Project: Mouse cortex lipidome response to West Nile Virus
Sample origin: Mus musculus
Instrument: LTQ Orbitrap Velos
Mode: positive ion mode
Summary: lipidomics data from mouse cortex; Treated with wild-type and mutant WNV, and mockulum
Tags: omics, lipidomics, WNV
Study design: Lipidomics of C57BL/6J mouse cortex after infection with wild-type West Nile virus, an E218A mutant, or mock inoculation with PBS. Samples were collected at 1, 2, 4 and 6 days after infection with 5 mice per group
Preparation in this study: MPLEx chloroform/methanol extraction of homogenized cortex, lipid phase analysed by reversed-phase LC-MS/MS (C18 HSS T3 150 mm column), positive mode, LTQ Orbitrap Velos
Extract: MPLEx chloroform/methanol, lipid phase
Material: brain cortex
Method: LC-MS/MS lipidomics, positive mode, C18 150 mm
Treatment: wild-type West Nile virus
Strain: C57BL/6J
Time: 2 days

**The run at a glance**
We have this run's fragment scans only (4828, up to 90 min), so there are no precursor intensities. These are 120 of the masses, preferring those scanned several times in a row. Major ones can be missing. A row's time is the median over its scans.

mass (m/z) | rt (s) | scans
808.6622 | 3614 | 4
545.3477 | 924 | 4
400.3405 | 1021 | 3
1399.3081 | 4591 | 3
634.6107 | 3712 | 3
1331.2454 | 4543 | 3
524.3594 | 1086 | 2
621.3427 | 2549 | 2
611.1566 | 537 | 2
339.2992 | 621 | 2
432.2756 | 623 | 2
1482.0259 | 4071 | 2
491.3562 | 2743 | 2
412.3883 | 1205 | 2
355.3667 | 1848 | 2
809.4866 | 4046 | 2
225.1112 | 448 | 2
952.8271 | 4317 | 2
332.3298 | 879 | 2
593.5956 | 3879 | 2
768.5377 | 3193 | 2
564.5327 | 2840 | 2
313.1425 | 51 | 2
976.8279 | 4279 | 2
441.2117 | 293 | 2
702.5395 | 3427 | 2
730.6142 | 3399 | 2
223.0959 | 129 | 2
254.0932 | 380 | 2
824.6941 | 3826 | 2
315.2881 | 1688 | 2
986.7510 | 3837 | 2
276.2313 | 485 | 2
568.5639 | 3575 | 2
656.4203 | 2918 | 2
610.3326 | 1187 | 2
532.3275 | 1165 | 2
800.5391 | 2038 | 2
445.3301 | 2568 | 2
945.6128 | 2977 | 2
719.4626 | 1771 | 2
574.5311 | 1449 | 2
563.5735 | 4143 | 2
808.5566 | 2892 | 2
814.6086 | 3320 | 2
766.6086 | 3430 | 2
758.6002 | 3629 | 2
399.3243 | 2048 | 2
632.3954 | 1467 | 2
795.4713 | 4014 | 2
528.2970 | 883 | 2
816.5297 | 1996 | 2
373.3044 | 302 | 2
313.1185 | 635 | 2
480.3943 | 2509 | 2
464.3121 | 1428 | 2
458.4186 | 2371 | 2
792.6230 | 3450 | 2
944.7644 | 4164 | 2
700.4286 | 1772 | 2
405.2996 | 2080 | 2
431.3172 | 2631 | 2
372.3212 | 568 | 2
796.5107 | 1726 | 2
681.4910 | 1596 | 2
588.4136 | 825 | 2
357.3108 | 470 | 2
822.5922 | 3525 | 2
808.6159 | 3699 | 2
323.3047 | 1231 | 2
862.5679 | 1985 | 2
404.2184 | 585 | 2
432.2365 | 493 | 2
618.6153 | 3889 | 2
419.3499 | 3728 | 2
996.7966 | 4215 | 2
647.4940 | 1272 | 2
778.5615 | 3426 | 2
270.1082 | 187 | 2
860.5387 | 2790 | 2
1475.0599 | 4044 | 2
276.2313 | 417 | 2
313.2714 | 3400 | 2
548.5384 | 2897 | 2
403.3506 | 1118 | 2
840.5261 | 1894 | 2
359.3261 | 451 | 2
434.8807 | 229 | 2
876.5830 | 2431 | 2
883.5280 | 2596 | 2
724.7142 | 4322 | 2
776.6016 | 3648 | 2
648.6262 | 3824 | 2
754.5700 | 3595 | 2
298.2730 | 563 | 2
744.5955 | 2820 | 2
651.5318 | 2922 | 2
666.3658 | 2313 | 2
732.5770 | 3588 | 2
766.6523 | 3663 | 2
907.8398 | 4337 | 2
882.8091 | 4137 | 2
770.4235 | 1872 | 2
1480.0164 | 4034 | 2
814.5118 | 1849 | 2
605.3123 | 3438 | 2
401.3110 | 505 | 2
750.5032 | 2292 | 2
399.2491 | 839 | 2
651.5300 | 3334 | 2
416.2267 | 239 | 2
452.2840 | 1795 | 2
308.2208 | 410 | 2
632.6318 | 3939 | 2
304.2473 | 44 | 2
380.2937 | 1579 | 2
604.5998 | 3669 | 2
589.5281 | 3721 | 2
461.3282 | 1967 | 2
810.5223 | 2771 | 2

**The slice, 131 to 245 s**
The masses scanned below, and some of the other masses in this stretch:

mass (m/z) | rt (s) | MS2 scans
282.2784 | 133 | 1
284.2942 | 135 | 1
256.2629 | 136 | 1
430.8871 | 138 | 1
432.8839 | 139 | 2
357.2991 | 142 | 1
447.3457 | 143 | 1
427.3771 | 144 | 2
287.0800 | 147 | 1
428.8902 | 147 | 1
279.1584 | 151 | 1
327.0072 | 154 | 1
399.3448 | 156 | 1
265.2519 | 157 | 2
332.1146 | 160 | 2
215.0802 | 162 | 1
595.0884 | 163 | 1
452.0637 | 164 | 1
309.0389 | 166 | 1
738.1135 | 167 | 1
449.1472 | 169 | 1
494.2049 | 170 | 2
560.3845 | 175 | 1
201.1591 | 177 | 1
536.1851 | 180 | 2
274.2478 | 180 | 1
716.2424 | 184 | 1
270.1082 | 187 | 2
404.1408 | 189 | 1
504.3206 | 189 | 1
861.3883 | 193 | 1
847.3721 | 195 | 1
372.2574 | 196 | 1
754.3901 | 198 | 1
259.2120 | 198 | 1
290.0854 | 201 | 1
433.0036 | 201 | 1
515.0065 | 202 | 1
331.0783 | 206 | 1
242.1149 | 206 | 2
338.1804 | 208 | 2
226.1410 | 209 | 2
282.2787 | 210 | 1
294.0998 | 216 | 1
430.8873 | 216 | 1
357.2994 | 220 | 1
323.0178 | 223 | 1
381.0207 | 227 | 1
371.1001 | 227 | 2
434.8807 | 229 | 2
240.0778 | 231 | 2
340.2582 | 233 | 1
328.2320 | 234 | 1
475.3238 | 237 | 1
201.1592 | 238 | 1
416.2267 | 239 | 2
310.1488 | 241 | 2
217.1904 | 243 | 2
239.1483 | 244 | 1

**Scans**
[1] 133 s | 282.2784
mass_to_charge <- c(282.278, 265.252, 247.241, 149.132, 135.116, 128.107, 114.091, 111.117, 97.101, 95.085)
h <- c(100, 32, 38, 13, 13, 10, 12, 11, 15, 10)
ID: Tentatively the lipid FA 18:1 amide (C18H35NO, [M+H]+).
Annotated peaks: 95.085 C7H11+ (C11H25NO lost); 97.101 C7H13+ (C11H23NO lost); 111.117 C8H15+ (C10H21NO lost); 114.091 C6H12NO+ (C12H24 lost); 128.107 C7H14NO+ (C11H22 lost); 135.116 C10H15+; 149.132 C11H17+; 247.241 C18H31+ (H2O + NH3 lost); 265.252 C18H33O+ (NH3 lost); 282.278 precursor

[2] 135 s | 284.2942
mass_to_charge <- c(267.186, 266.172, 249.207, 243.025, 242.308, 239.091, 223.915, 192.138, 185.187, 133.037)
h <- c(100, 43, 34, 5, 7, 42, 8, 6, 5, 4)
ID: Ion formula probably C18H38NO+.

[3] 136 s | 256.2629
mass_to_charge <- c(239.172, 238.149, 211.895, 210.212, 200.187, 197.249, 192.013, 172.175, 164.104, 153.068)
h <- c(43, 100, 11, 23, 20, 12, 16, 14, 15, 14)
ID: Ion formula probably C16H34NO+. This scan alone may not settle the call.

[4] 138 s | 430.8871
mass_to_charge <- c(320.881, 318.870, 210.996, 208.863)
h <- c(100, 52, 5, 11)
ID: Reads as inorganic or metal-containing ion.

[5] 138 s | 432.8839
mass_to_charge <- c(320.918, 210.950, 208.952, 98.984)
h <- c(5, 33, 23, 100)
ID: Reads as inorganic or metal-containing ion.

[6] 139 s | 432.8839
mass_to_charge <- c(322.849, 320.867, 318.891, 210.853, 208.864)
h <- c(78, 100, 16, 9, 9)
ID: Reads as inorganic or metal-containing ion.

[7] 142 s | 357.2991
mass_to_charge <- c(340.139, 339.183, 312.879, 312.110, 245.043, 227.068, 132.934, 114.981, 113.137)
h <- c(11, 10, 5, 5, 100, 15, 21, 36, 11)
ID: Composition C21H41O4+; not identified further. This scan alone may not settle the call. Some main peaks are unassigned, so the spectrum may be mixed.

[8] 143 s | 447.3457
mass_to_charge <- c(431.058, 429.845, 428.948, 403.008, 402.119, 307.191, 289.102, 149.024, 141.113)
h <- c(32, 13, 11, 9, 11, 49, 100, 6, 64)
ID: Ion formula probably C28H47O4+. This scan alone may not settle the call. Some main peaks are unassigned, so the spectrum may be mixed.

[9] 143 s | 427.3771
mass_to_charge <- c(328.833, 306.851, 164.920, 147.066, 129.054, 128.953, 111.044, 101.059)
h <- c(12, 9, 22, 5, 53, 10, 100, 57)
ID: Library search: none. Formula candidates: C26H51O4+ 0.41. By mass alone: 129.054 C6H9O3+, 111.044 C6H7O2+, 101.059 C5H9O2+.

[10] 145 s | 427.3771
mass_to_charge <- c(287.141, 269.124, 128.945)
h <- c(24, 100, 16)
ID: Ion formula probably C26H51O4+. This scan alone may not settle the call. Some main peaks are unassigned, so the spectrum may be mixed.

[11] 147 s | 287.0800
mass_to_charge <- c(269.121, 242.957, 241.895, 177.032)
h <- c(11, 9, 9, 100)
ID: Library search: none. Formula candidates: C18H11N2O2+ 0.15.

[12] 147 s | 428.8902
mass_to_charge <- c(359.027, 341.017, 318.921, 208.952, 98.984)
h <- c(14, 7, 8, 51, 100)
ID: [M+H]+ of C9H15Cl6O4P; probably Tris(1,3-dichloro-2-propyl) phosphate, O=P(OC(CCl)CCl)(OC(CCl)CCl)OC(CCl)CCl or a near isomer. Class: Organic phosphoric acids and derivatives.
Structure candidates for C9H15Cl6O4P [M+H]+, most likely first: Tris(1,3-dichloro-2-propyl) phosphate, O=P(OC(CCl)CCl)(OC(CCl)CCl)OC(CCl)CCl, p=0.40; something else, p=0.60
Annotated peaks: 208.952 C3H8Cl2O4P+

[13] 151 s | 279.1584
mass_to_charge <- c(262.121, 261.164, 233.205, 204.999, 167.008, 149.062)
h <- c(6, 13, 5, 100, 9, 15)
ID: Ion formula probably C16H23O4+. This scan alone may not settle the call. Some main peaks are unassigned, so the spectrum may be mixed.

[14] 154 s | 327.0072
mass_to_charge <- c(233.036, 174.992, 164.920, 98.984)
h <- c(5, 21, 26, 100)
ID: Ion formula probably C9H19Cl3O4P+.
Structure candidates for C9H18Cl3O4P [M+H]+, most likely first: Tris(1-chloro-2-propyl)phosphate, CC(CCl)OP(=O)(OC(C)CCl)OC(C)CCl, p=0.20; something else, p=0.80

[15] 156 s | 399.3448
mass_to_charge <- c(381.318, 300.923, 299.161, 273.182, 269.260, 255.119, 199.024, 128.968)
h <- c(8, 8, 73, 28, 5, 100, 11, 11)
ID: Composition C24H47O4+; not identified further. This scan alone may not settle the call. Some main peaks are unassigned, so the spectrum may be mixed.

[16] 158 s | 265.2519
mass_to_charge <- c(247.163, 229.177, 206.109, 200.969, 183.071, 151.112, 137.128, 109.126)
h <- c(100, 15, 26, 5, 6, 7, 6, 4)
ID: Composition C18H33O+; not identified further. This scan alone may not settle the call. Some main peaks are unassigned, so the spectrum may be mixed.

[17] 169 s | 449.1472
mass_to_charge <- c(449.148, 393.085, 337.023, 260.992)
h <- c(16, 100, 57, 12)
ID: Ion formula probably C19H31O8P2+. This scan alone may not settle the call.
Structure candidates for C19H30O8P2 [M+H]+, most likely first: CC(C)(C)c1ccc(OP2(=O)OCC3(COP(=O)(O)OC3)CO2)c(C(C)(C)C)c1, p=0.32; something else, p=0.68
Annotated peaks: 260.992 C5H11O8P2+ (C14H20 lost); 337.023 C11H15O8P2+ (C8H16 lost); 393.085 C15H23O8P2+ (C4H8 lost); 449.148 precursor

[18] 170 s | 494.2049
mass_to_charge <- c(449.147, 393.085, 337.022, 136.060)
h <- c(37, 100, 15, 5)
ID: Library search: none. No formula scored well. Losses from the precursor: C2H7N to 449.147.

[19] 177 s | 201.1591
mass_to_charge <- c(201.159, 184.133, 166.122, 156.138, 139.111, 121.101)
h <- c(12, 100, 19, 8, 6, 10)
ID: Composition C10H21N2O2+; not identified further. Class: Fatty Acyls.
Annotated peaks: 121.101 C9H13+; 139.111 C9H15O+ (CH6N2O lost); 156.138 C9H18NO+ (CH3NO lost); 166.122 C10H16NO+ (H2O + NH3 lost); 184.133 C10H18NO2+ (NH3 lost); 201.159 precursor

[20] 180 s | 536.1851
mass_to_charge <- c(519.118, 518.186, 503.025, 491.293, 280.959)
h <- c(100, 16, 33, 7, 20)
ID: Reads as siloxane background ion. This scan alone may not settle the call.

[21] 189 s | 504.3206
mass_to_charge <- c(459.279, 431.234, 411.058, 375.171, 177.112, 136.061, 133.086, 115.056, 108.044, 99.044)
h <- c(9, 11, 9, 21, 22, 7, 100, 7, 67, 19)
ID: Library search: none. No formula scored well. By mass alone: 136.061 C5H6N5+, 133.086 C6H13O3+, 108.044 C6H6NO+, 99.044 C5H7O2+. Often a marker: 133.086 (polyethylene glycol unit); isomers are possible.

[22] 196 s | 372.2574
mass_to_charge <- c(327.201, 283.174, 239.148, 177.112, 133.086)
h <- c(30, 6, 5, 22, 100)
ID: Ion formula probably C16H38NO8+.
Structure candidates for C16H34O8 [M+NH4]+, most likely first: CCOCCOCCOCCOCCOCCOCCOCCO, p=0.24; CCC(O)COCCOCCOCCOCCOCCOCCO, p=0.05; something else, p=0.71
Annotated peaks: 133.086 C6H13O3+; 177.112 C8H17O4+; 239.148 C10H23O6+ (C6H15NO2 lost); 283.174 C12H27O7+ (C4H11NO lost); 327.201 C14H31O8+ (C2H7N lost)

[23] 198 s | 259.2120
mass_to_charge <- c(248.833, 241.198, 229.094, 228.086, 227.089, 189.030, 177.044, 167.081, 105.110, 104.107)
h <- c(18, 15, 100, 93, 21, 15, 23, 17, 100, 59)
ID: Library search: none. No formula scored well. By mass alone: 104.107 C5H14NO+. Often a marker: 104.107 (choline); isomers are possible.

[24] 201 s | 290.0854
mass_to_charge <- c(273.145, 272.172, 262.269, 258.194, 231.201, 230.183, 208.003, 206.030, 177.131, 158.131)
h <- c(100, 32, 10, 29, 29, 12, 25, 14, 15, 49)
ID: Reads as inorganic or metal-containing ion. This scan alone may not settle the call.

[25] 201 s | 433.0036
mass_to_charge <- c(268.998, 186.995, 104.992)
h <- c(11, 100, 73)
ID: Probably not a sample metabolite as such: salt cluster ion, C10H15O10Na6+.

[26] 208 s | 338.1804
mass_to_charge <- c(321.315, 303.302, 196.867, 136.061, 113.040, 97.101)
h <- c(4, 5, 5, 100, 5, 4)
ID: Ion formula probably C15H24N5O4+.
Annotated peaks: 97.101 C7H13+; 136.061 C5H6N5+

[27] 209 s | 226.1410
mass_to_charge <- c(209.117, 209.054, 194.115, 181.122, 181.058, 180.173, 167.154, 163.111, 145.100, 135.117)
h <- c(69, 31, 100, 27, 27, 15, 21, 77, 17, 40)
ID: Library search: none. No formula scored well. Losses from the precursor: CH4O to 194.115.

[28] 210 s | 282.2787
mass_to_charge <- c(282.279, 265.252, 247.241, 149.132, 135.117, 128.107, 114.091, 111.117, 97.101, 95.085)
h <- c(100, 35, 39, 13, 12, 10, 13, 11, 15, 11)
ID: Tentatively the lipid FA 18:1 amide (C18H35NO, [M+H]+).
Annotated peaks: 95.085 C7H11+ (C11H25NO lost); 97.101 C7H13+ (C11H23NO lost); 111.117 C8H15+ (C10H21NO lost); 114.091 C6H12NO+ (C12H24 lost); 128.107 C7H14NO+ (C11H22 lost); 135.117 C10H15+; 149.132 C11H17+; 247.241 C18H31+ (H2O + NH3 lost); 265.252 C18H33O+ (NH3 lost); 282.279 precursor

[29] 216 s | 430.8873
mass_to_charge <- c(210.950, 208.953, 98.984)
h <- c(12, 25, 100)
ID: Reads as inorganic or metal-containing ion.

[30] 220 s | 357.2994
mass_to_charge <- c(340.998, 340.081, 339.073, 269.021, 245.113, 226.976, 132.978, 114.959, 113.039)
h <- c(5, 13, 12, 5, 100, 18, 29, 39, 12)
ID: Ion formula probably C21H41O4+. This scan alone may not settle the call. Some main peaks are unassigned, so the spectrum may be mixed.

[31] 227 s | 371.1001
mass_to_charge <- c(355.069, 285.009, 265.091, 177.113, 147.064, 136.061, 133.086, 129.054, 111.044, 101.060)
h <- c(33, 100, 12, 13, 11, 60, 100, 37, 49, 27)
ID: Reads as siloxane background ion.

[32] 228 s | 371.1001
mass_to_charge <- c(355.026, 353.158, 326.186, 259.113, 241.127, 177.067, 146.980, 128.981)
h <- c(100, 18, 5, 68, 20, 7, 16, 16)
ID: Reads as siloxane background ion. This scan alone may not settle the call.

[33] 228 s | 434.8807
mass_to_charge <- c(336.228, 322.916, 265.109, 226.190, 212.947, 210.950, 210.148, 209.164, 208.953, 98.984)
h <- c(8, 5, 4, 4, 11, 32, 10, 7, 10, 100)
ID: Reads as inorganic or metal-containing ion.

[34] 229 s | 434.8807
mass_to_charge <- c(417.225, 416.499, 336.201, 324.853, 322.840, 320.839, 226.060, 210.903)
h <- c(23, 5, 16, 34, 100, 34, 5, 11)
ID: Reads as inorganic or metal-containing ion.

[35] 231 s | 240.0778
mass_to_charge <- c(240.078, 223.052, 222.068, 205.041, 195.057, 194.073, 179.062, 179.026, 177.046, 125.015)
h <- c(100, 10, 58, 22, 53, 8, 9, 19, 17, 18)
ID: [M+H]+ of C12H14ClNO2, probably Hydroxynorketamine, NC1(c2ccccc2Cl)CCCC(O)C1=O.
Structure candidates for C12H14ClNO2 [M+H]+, most likely first: Hydroxynorketamine, NC1(c2ccccc2Cl)CCCC(O)C1=O, p=0.72; 2-amino-2-(2-chlorophenyl)-5-hydroxycyclohexan-1-one, NC1(c2ccccc2Cl)CCC(O)CC1=O, p=0.05; something else, p=0.23
Annotated peaks: 125.015 C7H6Cl+ chlorobenzyl; 177.046 C11H10Cl+ (CH5NO2 lost); 179.026 C10H8ClO+ (C2H7NO lost); 179.062 C11H12Cl+ (CH3NO2 lost); 194.073 C11H13ClN+ (CH2O2 lost); 195.057 C11H12ClO+ (CH3NO lost); 205.041 C12H10ClO+ (H2O + NH3 lost); 222.068 C12H13ClNO+ (H2O lost); 223.052 C12H12ClO2+ (NH3 lost); 240.078 precursor

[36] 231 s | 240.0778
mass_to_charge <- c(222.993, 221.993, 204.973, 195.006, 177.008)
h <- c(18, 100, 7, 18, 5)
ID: Composition C12H15ClNO2+; not identified further. This scan alone may not settle the call. Some main peaks are unassigned, so the spectrum may be mixed.

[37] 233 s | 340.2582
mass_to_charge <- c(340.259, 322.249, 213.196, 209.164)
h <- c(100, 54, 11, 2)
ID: Ion C18H34N3O3+, likely [M+H]+ of C18H33N3O3; structure open.
Structure candidates for C18H33N3O3 [M+H]+, most likely first: O=C1CCCCCNC(=O)CCCCC(=O)NCCCCCCN1 (in silico), p=0.18; O=C1CCCCCNC(=O)CCCCCNC(=O)CCCCCN1, p=0.16; something else, p=0.66
Annotated peaks: 209.164 C12H21N2O+ (C6H13NO2 lost); 213.196 C12H25N2O+ (C6H9NO2 lost); 322.249 C18H32N3O2+ (H2O lost); 340.259 precursor

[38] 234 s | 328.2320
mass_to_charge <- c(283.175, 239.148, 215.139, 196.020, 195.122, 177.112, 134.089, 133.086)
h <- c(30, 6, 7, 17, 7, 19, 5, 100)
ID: Ion C14H34NO7+, likely [M+NH4]+ of C14H30O7; structure open. Class: Organooxygen compounds.
Structure candidates for C14H30O7 [M+NH4]+, most likely first: CCOCCOCCOCCOCCOCCOCCO, p=0.32; something else, p=0.68
Annotated peaks: 133.086 C6H13O3+; 177.112 C8H17O4+; 195.122 C8H19O5+ (C6H15NO2 lost); 239.148 C10H23O6+ (C4H11NO lost); 283.175 C12H27O7+ (C2H7N lost)

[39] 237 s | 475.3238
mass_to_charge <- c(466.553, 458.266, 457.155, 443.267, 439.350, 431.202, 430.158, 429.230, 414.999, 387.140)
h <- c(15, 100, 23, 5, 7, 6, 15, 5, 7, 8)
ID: Composition C24H44N4NaO4+; not identified further. Another ion of the same compound would help confirm this.

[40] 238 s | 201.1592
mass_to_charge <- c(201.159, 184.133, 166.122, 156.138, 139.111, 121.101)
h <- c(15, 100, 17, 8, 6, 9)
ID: Tentatively decanediamide, NC(=O)CCCCCCCCC(N)=O or a related isomer (C10H20N2O2, [M+H]+).
Structure candidates for C10H20N2O2 [M+H]+, most likely first: decanediamide, NC(=O)CCCCCCCCC(N)=O, p=0.37; 2-methylnonanediamide, CC(CCCCCCC(N)=O)C(N)=O, p=0.03; something else, p=0.60
Annotated peaks: 121.101 C9H13+; 139.111 C9H15O+ (CH6N2O lost); 156.138 C9H18NO+ (CH3NO lost); 166.122 C10H16NO+ (H2O + NH3 lost); 184.133 C10H18NO2+ (NH3 lost); 201.159 precursor

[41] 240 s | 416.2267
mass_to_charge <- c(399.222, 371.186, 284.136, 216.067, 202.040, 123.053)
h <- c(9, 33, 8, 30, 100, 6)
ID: Composition C20H34NO8+; not identified further. This scan alone may not settle the call.

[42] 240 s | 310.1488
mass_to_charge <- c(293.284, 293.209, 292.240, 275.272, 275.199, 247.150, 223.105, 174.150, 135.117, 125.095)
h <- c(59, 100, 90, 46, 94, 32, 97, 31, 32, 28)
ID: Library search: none. No formula scored well. By mass alone: 135.117 C10H15+.

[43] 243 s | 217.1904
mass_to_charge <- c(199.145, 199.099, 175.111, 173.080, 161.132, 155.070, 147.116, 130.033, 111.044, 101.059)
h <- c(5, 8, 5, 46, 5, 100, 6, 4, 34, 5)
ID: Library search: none. No formula scored well. By mass alone: 101.059 C5H9O2+.

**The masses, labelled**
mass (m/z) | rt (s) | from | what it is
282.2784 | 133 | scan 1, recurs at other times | tentatively FA 18:1 amide, C18H35NO [M+H]+, usually a lab contaminant (perhaps background, or a peak's tail)
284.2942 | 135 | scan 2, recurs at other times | tentatively C18H38NO+ (perhaps background, or a peak's tail)
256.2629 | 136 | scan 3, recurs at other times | tentatively C16H34NO+ (perhaps background, or a peak's tail)
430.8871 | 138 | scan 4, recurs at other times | probably an inorganic or metal-containing ion (perhaps background, or a peak's tail)
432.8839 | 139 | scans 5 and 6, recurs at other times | probably an inorganic or metal-containing ion (perhaps background, or a peak's tail)
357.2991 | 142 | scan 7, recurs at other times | probably C21H41O4+ (the spectrum may be mixed) (perhaps background, or a peak's tail)
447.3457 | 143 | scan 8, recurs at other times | tentatively C28H47O4+ (the spectrum may be mixed) (perhaps background, or a peak's tail)
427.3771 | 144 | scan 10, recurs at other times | tentatively C26H51O4+ (the spectrum may be mixed) (perhaps background, or a peak's tail)
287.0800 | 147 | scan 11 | unassigned
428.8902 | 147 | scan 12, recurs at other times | likely Tris(1,3-dichloro-2-propyl) phosphate or an isomer, C9H15Cl6O4P [M+H]+, usually a lab contaminant (perhaps background, or a peak's tail)
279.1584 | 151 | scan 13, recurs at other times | tentatively C16H23O4+ (the spectrum may be mixed) (perhaps background, or a peak's tail)
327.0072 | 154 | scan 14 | tentatively C9H19Cl3O4P+
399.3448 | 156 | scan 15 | probably C24H47O4+ (the spectrum may be mixed)
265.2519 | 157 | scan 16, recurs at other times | probably C18H33O+ (the spectrum may be mixed) (perhaps background, or a peak's tail)
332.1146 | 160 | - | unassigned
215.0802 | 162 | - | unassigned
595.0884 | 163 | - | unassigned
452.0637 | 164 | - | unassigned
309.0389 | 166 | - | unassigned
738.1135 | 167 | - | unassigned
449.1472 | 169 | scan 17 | tentatively C19H31O8P2+
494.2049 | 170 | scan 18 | unassigned
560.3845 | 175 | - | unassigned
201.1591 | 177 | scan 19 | C10H21N2O2+
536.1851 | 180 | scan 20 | probably a siloxane background ion
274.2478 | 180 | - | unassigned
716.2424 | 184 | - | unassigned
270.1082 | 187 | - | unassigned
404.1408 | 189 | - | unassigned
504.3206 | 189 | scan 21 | unassigned
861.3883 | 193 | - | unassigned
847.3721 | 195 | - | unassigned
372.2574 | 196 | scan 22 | tentatively C16H38NO8+
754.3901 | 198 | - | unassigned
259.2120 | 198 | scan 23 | unassigned
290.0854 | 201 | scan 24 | probably an inorganic or metal-containing ion
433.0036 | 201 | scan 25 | probably a salt cluster ion
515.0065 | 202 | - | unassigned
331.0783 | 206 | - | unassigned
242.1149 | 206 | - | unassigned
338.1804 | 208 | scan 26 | tentatively C15H24N5O4+
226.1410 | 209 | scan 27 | unassigned
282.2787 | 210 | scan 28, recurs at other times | tentatively FA 18:1 amide, C18H35NO [M+H]+, usually a lab contaminant (perhaps background, or a peak's tail)
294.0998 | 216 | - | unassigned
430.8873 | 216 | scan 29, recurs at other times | probably an inorganic or metal-containing ion (perhaps background, or a peak's tail)
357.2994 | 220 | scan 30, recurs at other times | tentatively C21H41O4+ (the spectrum may be mixed) (perhaps background, or a peak's tail)
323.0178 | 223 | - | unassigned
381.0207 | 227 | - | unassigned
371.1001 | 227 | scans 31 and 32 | probably a siloxane background ion
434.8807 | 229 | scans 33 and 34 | probably an inorganic or metal-containing ion
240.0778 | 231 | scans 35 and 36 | likely Hydroxynorketamine, C12H14ClNO2 [M+H]+
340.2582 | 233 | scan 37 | probably C18H33N3O3 [M+H]+
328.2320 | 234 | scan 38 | probably C14H30O7 [M+NH4]+
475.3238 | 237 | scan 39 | probably C24H44N4NaO4+
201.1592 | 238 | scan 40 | tentatively decanediamide or an isomer, C10H20N2O2 [M+H]+
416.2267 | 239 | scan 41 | probably C20H34NO8+
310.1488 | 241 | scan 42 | unassigned
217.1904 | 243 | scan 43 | unassigned
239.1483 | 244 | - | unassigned